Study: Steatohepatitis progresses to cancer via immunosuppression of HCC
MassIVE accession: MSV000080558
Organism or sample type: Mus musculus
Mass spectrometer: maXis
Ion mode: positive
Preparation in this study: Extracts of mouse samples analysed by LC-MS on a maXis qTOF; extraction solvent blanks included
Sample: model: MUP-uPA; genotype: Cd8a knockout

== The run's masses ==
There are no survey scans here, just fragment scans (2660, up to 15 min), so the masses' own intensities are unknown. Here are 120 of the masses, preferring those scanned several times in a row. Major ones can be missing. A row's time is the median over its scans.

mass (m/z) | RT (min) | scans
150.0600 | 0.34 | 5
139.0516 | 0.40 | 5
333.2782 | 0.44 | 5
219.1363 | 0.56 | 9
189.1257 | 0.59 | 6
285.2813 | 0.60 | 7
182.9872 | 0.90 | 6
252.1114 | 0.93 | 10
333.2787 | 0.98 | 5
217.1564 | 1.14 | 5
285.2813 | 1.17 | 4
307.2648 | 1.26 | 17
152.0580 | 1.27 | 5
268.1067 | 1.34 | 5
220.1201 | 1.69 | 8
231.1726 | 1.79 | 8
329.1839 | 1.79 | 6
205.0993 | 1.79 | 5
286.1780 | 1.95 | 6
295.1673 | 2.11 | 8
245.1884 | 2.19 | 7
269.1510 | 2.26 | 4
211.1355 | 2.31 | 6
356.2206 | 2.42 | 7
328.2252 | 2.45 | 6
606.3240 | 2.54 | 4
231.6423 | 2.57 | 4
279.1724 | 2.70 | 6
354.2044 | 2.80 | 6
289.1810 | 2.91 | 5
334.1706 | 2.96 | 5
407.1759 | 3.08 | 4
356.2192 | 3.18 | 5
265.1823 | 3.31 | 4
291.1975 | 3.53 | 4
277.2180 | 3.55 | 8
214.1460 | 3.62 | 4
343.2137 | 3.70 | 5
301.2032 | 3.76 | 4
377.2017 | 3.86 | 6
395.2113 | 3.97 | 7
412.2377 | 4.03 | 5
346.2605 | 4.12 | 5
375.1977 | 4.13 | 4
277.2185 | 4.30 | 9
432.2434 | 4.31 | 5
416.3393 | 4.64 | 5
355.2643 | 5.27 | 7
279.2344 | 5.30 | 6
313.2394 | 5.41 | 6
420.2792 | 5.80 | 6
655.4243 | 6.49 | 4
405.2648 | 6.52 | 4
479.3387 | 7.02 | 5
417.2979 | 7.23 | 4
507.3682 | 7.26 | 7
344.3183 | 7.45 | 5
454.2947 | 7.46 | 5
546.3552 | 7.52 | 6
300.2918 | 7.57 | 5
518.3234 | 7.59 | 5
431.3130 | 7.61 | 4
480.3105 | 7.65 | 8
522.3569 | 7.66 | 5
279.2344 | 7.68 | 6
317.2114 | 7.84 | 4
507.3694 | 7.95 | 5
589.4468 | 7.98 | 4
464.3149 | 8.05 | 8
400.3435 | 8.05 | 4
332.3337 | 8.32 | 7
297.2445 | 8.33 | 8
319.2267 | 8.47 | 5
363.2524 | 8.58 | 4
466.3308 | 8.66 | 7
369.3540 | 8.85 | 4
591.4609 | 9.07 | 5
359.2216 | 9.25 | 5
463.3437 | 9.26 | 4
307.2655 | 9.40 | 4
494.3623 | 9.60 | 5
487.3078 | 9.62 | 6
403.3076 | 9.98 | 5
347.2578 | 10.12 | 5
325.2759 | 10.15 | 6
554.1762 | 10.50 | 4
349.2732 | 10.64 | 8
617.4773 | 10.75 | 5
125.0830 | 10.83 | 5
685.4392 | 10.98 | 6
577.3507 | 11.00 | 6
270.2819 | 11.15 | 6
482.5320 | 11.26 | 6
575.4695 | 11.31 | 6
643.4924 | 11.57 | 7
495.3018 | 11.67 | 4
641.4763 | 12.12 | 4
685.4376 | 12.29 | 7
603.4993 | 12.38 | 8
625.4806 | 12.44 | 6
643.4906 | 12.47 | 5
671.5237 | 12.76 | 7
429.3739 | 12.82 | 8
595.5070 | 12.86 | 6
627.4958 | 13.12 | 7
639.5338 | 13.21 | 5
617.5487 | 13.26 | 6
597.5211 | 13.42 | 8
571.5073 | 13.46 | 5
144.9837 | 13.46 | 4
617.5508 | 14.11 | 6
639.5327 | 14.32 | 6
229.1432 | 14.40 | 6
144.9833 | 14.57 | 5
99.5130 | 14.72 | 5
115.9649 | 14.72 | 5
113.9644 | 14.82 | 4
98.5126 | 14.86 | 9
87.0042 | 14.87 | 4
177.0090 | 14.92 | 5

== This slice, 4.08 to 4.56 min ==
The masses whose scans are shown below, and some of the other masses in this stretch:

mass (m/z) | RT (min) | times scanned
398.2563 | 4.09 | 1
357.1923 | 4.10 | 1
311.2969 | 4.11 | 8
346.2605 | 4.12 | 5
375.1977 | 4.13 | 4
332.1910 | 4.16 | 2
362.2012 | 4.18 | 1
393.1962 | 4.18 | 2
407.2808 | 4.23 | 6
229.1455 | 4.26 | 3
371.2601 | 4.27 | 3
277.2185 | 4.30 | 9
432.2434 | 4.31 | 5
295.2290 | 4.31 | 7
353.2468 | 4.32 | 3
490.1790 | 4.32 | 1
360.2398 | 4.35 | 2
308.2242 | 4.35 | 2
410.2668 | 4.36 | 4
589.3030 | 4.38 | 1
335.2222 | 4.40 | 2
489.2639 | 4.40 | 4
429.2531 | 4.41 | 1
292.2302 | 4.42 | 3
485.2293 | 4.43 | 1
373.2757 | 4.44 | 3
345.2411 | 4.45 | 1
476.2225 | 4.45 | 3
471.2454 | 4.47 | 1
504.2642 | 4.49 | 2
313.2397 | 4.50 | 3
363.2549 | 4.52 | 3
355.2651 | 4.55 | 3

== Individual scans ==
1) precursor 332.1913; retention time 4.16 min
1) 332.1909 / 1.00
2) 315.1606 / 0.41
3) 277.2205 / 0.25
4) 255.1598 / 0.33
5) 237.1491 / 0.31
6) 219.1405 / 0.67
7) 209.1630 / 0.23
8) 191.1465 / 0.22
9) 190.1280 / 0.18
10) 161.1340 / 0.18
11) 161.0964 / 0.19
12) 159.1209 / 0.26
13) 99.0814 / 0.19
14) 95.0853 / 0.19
Ion formula probably C16H30NO4S+. This scan alone may not settle the call.
Annotated peaks:
  95.0853 C7H11+
  99.0814 C6H11O+
  159.1209 C9H19S+
  161.0964 C11H13O+
  191.1465 C10H23OS+
  219.1405 C11H23O2S+
  255.1598 C14H23O4+
  315.1606 C16H27O4S+
  332.1909 C16H30NO4S+ precursor

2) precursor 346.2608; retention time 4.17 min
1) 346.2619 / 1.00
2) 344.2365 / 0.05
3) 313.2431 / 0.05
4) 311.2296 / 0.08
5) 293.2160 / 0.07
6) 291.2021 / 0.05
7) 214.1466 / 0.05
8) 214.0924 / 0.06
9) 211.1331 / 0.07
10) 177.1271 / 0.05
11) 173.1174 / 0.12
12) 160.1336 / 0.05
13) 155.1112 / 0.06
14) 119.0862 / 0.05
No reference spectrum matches. Formula: undetermined.

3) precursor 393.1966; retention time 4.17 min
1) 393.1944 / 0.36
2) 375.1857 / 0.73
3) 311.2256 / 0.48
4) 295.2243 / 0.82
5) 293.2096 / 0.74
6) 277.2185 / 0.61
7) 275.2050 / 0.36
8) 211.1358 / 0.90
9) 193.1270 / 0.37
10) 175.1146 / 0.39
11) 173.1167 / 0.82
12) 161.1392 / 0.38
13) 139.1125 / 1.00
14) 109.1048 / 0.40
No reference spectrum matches. Formula candidates: C17H34N2O4PS+, score 0.09; C19H29N4O3S+, score 0.08. Neutral losses: H2O to 375.1857. Fragments with one fitting formula: 161.1392 C6H17N4O+.

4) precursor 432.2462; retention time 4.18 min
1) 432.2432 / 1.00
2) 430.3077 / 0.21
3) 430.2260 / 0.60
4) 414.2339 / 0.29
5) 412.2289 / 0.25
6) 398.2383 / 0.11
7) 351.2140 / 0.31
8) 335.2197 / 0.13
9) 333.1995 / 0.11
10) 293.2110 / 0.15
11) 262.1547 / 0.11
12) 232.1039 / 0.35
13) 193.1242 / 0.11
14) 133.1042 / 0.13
C21H35N3NaO5+; most likely C21H35N3O5 as [M+Na]+. No structure assigned. Class: Carboxylic acids and derivatives. This ion alone may not settle the call.
Annotated peaks:
  193.1242 C12H17O2+
  232.1039 C10H15N3NaO2+
  414.2339 C21H33N3NaO4+
  432.2432 C21H35N3NaO5+ precursor

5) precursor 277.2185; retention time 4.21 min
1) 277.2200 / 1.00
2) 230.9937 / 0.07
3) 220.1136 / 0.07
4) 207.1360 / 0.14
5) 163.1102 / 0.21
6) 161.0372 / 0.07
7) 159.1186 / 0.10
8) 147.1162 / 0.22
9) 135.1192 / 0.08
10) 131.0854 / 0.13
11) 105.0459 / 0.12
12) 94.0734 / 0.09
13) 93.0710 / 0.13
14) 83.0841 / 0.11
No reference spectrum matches. Formula candidates: C18H29O2+, score 0.45. Fragments with one fitting formula: 93.0710 C7H9+.

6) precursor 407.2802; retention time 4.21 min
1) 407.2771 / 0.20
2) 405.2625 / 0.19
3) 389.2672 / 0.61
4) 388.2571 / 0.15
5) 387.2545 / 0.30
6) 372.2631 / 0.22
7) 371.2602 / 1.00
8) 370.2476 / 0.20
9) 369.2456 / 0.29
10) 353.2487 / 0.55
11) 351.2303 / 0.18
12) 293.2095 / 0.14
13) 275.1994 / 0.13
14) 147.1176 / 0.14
Ion formula C24H39O5+; adduct and structure open. Class: Steroids and steroid derivatives.
Annotated peaks:
  147.1176 C11H15+
  275.1994 C18H27O2+
  293.2095 C18H29O3+
  353.2487 C24H33O2+
  371.2602 C24H35O3+
  389.2672 C24H37O4+
  407.2771 C24H39O5+ precursor

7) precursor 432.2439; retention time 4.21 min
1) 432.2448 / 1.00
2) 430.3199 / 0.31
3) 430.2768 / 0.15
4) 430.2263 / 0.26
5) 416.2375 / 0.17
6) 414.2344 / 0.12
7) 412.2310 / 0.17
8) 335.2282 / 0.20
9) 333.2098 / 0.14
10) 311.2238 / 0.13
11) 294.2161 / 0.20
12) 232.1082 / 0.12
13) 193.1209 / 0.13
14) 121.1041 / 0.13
C21H35N3NaO5+; most likely C21H35N3O5 as [M+Na]+. No structure assigned. Class: Carboxylic acids and derivatives. This ion alone may not settle the call.
Annotated peaks:
  311.2238 C18H31O4+
  335.2282 C17H32N2NaO3+
  414.2344 C21H33N3NaO4+
  432.2448 C21H35N3NaO5+ precursor

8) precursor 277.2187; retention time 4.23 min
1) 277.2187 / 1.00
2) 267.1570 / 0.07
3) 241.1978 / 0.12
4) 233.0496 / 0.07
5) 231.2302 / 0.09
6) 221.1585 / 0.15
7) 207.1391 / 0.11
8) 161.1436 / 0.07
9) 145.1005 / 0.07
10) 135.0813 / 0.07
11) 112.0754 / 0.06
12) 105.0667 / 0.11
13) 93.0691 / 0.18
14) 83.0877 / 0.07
Ion formula probably C18H29O2+. This scan alone may not settle the call.

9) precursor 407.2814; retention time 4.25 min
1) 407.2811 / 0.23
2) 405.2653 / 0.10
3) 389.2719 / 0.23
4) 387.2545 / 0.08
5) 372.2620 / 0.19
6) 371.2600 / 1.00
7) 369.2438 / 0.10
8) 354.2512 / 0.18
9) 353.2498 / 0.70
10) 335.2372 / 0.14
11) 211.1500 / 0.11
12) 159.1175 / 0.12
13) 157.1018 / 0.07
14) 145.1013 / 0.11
[M+H]+ of C24H38O5; a weak lead is 3-Dehydrocholic acid, CC(CCC(=O)O)C1CCC2C3C(O)CC4CC(=O)CCC4(C)C3CC(O)C12C or something close to it. Class: Steroids and steroid derivatives.
Annotated peaks:
  145.1013 C11H13+
  157.1018 C12H13+
  159.1175 C12H15+
  211.1500 C16H19+
  335.2372 C24H31O+
  353.2498 C24H33O2+
  371.2600 C24H35O3+
  389.2719 C24H37O4+
  407.2811 C24H39O5+ precursor
Structure candidates for C24H38O5 [M+H]+, most likely first:
  3-Dehydrocholic acid, CC(CCC(=O)O)C1CCC2C3C(O)CC4CC(=O)CCC4(C)C3CC(O)C12C 0.24
  not listed 0.76

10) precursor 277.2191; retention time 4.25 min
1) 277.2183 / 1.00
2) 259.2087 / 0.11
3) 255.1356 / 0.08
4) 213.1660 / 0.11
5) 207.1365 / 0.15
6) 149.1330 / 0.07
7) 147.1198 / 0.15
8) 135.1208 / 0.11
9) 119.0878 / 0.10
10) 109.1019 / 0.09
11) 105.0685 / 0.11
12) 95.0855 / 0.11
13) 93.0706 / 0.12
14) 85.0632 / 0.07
Ion formula probably C18H29O2+. This scan alone may not settle the call.

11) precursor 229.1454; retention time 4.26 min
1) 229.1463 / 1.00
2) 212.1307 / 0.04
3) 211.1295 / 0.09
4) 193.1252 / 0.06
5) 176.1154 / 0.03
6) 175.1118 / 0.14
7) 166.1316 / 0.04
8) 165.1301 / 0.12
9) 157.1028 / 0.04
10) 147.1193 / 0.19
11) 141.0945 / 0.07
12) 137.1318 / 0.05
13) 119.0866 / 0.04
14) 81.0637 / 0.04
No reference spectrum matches. Formula: undetermined. Neutral losses: 2 H2O to 193.1252, CH2O2 + H2O to 165.1301.

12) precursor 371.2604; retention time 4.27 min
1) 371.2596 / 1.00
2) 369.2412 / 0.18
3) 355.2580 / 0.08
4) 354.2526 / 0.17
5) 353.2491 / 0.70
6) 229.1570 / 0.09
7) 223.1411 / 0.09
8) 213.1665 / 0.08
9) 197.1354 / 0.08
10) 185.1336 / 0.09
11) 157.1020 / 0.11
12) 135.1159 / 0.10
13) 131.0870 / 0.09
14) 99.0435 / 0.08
Ion formula probably C24H35O3+. May be an in-source fragment.
Annotated peaks:
  99.0435 C5H7O2+
  131.0870 C10H11+
  135.1159 C10H15+
  157.1020 C12H13+
  185.1336 C14H17+
  229.1570 C16H21O+
  353.2491 C24H33O2+
  371.2596 C24H35O3+ precursor

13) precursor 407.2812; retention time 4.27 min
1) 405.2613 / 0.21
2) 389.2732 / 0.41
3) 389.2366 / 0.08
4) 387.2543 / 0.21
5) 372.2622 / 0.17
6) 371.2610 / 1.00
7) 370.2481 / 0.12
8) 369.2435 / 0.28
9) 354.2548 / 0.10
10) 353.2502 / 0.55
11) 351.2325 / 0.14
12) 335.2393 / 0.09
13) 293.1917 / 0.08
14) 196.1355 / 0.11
[M+H]+ of C24H38O5; a weak lead is 3-Dehydrocholic acid, CC(CCC(=O)O)C1CCC2C3C(O)CC4CC(=O)CCC4(C)C3CC(O)C12C or something close to it. Class: Steroids and steroid derivatives.
Annotated peaks:
  293.1917 C21H25O+
  335.2393 C24H31O+
  353.2502 C24H33O2+
  371.2610 C24H35O3+
Structure candidates for C24H38O5 [M+H]+, most likely first:
  3-Dehydrocholic acid, CC(CCC(=O)O)C1CCC2C3C(O)CC4CC(=O)CCC4(C)C3CC(O)C12C 0.24
  not listed 0.76

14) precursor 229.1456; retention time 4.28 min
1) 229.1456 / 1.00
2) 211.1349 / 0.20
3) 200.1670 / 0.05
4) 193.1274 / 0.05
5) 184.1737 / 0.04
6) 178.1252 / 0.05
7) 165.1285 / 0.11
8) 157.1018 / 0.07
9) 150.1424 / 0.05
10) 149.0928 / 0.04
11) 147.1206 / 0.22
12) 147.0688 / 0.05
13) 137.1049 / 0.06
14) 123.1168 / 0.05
Ion formula C12H21O4+; adduct and structure open. This scan alone may not settle the call.

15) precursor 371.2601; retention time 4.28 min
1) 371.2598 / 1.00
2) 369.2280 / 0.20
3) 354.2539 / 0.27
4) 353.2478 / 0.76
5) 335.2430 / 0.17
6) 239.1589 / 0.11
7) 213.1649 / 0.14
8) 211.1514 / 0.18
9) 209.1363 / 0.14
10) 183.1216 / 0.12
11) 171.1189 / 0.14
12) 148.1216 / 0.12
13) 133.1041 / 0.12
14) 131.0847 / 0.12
Ion formula probably C24H35O3+. May be an in-source fragment.

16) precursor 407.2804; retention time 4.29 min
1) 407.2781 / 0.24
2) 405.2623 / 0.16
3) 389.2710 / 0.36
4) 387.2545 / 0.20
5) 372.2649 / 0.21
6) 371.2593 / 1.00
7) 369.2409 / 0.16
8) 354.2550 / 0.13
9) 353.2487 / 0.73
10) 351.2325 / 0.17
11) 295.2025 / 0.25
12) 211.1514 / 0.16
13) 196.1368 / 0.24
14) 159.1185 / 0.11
[M+H]+ of C24H38O5; a weak lead is 3-Dehydrocholic acid, CC(CCC(=O)O)C1CCC2C3C(O)CC4CC(=O)CCC4(C)C3CC(O)C12C or something close to it. Class: Steroids and steroid derivatives.
Annotated peaks:
  295.2025 C21H27O+
  353.2487 C24H33O2+
  371.2593 C24H35O3+
  389.2710 C24H37O4+
  407.2781 C24H39O5+ precursor
Structure candidates for C24H38O5 [M+H]+, most likely first:
  3-Dehydrocholic acid, CC(CCC(=O)O)C1CCC2C3C(O)CC4CC(=O)CCC4(C)C3CC(O)C12C 0.24
  not listed 0.76

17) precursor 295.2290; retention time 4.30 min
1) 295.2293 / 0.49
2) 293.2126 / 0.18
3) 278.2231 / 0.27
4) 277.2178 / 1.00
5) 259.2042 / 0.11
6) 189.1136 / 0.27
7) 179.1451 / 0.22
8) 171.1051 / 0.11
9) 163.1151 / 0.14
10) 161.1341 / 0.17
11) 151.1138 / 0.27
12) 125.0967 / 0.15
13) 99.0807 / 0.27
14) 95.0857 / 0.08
Ion formula probably C18H31O3+. This scan alone may not settle the call.

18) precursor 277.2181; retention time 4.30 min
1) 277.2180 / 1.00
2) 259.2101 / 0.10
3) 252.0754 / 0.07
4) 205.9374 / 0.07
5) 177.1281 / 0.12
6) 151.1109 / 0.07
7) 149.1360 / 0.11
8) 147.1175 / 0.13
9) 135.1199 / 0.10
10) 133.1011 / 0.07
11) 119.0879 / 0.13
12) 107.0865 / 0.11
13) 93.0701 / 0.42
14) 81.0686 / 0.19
Ion formula probably C18H29O2+.

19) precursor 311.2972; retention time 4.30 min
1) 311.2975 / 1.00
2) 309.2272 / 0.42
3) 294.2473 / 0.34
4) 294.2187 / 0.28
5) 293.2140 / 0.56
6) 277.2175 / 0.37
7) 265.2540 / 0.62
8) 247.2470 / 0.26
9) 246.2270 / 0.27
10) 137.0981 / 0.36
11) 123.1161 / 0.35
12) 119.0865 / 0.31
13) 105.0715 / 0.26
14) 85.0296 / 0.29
Ion formula probably C20H39O2+. This scan alone may not settle the call. Much of the strong signal is not assigned to this ion.

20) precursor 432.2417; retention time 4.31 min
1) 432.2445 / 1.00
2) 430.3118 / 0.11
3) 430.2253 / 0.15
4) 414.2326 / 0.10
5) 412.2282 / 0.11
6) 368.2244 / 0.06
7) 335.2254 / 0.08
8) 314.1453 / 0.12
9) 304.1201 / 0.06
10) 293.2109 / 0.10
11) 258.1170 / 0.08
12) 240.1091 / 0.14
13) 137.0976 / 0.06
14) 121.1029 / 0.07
C21H35N3NaO5+; most likely C21H35N3O5 as [M+Na]+. No structure assigned. This ion alone may not settle the call.
Annotated peaks:
  137.0976 C9H13O+
  240.1091 C12H15N3NaO+
  314.1453 C15H21N3NaO3+
  414.2326 C21H33N3NaO4+
  432.2445 C21H35N3NaO5+ precursor

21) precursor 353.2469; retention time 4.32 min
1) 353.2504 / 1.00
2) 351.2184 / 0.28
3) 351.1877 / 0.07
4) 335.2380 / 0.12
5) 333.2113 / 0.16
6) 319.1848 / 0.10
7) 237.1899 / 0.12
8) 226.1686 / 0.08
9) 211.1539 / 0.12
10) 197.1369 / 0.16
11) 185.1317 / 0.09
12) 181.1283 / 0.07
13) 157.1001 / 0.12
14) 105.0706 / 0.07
Ion formula probably C24H33O2+. This scan alone may not settle the call.

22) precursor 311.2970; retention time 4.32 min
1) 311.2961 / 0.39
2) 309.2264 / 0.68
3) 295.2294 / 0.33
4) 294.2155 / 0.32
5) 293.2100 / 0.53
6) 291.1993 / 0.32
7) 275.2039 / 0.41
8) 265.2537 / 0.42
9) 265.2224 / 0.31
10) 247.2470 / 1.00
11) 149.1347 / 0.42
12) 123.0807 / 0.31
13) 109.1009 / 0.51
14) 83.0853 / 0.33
Ion formula probably C20H39O2+. This scan alone may not settle the call. Much of the strong signal is not assigned to this ion.

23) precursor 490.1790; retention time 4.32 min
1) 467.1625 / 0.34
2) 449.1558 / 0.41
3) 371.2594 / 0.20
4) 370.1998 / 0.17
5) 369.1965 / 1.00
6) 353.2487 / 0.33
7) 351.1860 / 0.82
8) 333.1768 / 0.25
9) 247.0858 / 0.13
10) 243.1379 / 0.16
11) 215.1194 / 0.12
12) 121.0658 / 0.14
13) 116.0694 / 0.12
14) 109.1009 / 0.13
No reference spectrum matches. Formula: undetermined. Fragments with one fitting formula: 116.0694 C5H10NO2+.

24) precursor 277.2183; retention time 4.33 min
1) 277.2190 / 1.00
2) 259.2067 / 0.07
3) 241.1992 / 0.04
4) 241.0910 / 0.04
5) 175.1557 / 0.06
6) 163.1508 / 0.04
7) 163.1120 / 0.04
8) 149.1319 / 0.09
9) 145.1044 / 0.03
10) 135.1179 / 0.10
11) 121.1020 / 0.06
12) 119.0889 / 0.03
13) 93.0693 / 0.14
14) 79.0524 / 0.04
Ion formula probably C18H29O2+.
Annotated peaks:
  79.0524 C6H7+
  93.0693 C7H9+
  121.1020 C9H13+
  135.1179 C10H15+
  149.1319 C11H17+
  163.1120 C11H15O+
  259.2067 C18H27O+
  277.2190 C18H29O2+ precursor

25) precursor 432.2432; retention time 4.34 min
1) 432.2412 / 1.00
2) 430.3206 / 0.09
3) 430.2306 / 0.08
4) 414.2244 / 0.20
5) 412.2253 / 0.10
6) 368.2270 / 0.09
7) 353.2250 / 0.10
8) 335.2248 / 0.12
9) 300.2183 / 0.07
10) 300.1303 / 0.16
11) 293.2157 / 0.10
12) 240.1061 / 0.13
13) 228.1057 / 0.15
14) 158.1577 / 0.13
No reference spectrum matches. Formula: undetermined. Neutral losses: CH2O2 + H2O to 368.2270.

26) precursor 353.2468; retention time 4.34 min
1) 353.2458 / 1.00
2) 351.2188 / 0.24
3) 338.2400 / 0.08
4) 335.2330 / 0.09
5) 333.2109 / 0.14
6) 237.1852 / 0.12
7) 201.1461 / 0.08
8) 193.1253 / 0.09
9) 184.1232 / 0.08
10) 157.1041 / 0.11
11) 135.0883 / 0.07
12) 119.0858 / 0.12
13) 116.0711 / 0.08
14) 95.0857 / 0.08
Ion formula probably C24H33O2+. This scan alone may not settle the call.

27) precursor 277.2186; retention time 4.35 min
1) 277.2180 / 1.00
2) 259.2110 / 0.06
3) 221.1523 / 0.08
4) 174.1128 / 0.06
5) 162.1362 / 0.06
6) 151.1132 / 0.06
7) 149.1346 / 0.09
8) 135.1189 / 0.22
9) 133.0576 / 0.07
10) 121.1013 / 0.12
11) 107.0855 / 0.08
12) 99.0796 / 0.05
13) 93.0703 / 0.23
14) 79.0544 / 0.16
Ion formula probably C18H29O2+.

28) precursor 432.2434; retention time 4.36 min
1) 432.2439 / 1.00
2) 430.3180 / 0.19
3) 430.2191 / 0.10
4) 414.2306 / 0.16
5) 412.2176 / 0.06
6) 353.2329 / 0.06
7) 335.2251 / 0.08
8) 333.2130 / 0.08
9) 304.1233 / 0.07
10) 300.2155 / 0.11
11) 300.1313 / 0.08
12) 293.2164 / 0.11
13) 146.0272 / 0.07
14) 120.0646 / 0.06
C21H35N3NaO5+; most likely C21H35N3O5 as [M+Na]+. No structure assigned. Class: Carboxylic acids and derivatives. This ion alone may not settle the call.
Annotated peaks:
  120.0646 C4H10NO3+
  300.1313 C14H19N3NaO3+
  304.1233 C13H19N3NaO4+
  333.2130 C17H30N2NaO3+
  432.2439 C21H35N3NaO5+ precursor

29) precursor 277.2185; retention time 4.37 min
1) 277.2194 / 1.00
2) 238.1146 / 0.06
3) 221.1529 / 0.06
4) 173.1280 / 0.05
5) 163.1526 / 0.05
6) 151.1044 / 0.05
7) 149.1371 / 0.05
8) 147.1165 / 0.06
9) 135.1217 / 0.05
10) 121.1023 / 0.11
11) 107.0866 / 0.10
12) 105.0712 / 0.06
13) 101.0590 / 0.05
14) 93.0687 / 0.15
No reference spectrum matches. Formula: undetermined. Fragments with one fitting formula: 121.1023 C9H13+, 107.0866 C8H11+.

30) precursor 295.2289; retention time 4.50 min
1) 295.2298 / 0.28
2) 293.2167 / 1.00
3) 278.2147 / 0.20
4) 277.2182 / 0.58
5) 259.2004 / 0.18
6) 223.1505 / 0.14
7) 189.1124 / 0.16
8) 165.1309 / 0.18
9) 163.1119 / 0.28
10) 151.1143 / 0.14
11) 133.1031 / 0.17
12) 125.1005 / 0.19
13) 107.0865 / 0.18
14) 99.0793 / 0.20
Ion formula probably C18H31O3+. Much of the strong signal is not assigned to this ion.

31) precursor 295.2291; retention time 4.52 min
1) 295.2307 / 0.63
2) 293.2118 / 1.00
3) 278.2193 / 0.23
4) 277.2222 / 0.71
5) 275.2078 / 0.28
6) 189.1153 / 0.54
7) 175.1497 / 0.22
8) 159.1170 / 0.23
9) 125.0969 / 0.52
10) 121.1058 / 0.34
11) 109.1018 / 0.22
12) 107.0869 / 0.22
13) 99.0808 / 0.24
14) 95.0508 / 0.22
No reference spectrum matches. Formula: undetermined. Fragments with one fitting formula: 109.1018 C8H13+, 107.0869 C8H11+.

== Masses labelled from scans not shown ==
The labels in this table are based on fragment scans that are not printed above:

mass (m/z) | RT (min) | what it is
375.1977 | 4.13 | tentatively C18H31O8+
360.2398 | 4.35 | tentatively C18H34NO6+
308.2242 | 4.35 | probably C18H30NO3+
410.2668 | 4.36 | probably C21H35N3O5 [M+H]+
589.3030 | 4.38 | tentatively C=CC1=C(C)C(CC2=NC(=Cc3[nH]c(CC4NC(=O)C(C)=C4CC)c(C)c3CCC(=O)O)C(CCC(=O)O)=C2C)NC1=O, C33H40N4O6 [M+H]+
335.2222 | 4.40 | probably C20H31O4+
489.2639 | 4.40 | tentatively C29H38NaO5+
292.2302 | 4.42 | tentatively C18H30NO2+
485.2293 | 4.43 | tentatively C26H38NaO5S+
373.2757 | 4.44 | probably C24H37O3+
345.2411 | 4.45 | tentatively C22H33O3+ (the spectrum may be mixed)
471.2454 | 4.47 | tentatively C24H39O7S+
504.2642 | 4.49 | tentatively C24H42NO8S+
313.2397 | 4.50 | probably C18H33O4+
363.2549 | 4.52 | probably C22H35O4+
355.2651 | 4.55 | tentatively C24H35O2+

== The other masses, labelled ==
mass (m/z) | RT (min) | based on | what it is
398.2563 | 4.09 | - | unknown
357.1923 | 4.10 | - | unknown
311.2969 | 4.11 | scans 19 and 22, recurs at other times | tentatively C20H39O2+ (the spectrum may be mixed) (perhaps background, or a peak's tail)
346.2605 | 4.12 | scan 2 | unknown
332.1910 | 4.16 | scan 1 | tentatively C16H30NO4S+
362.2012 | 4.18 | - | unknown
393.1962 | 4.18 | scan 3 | unknown
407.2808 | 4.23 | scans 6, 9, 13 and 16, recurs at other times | tentatively 3-Dehydrocholic acid or an isomer, C24H38O5 [M+H]+ (perhaps background, or a peak's tail)
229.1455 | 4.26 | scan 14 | probably C12H21O4+
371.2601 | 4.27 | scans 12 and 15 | tentatively C24H35O3+
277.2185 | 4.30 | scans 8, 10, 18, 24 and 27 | tentatively C18H29O2+
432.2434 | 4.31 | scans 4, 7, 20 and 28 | probably C21H35N3O5 [M+Na]+
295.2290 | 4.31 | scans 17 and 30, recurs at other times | tentatively C18H31O3+ (perhaps background, or a peak's tail)
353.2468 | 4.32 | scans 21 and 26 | tentatively C24H33O2+
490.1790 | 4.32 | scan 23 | unknown
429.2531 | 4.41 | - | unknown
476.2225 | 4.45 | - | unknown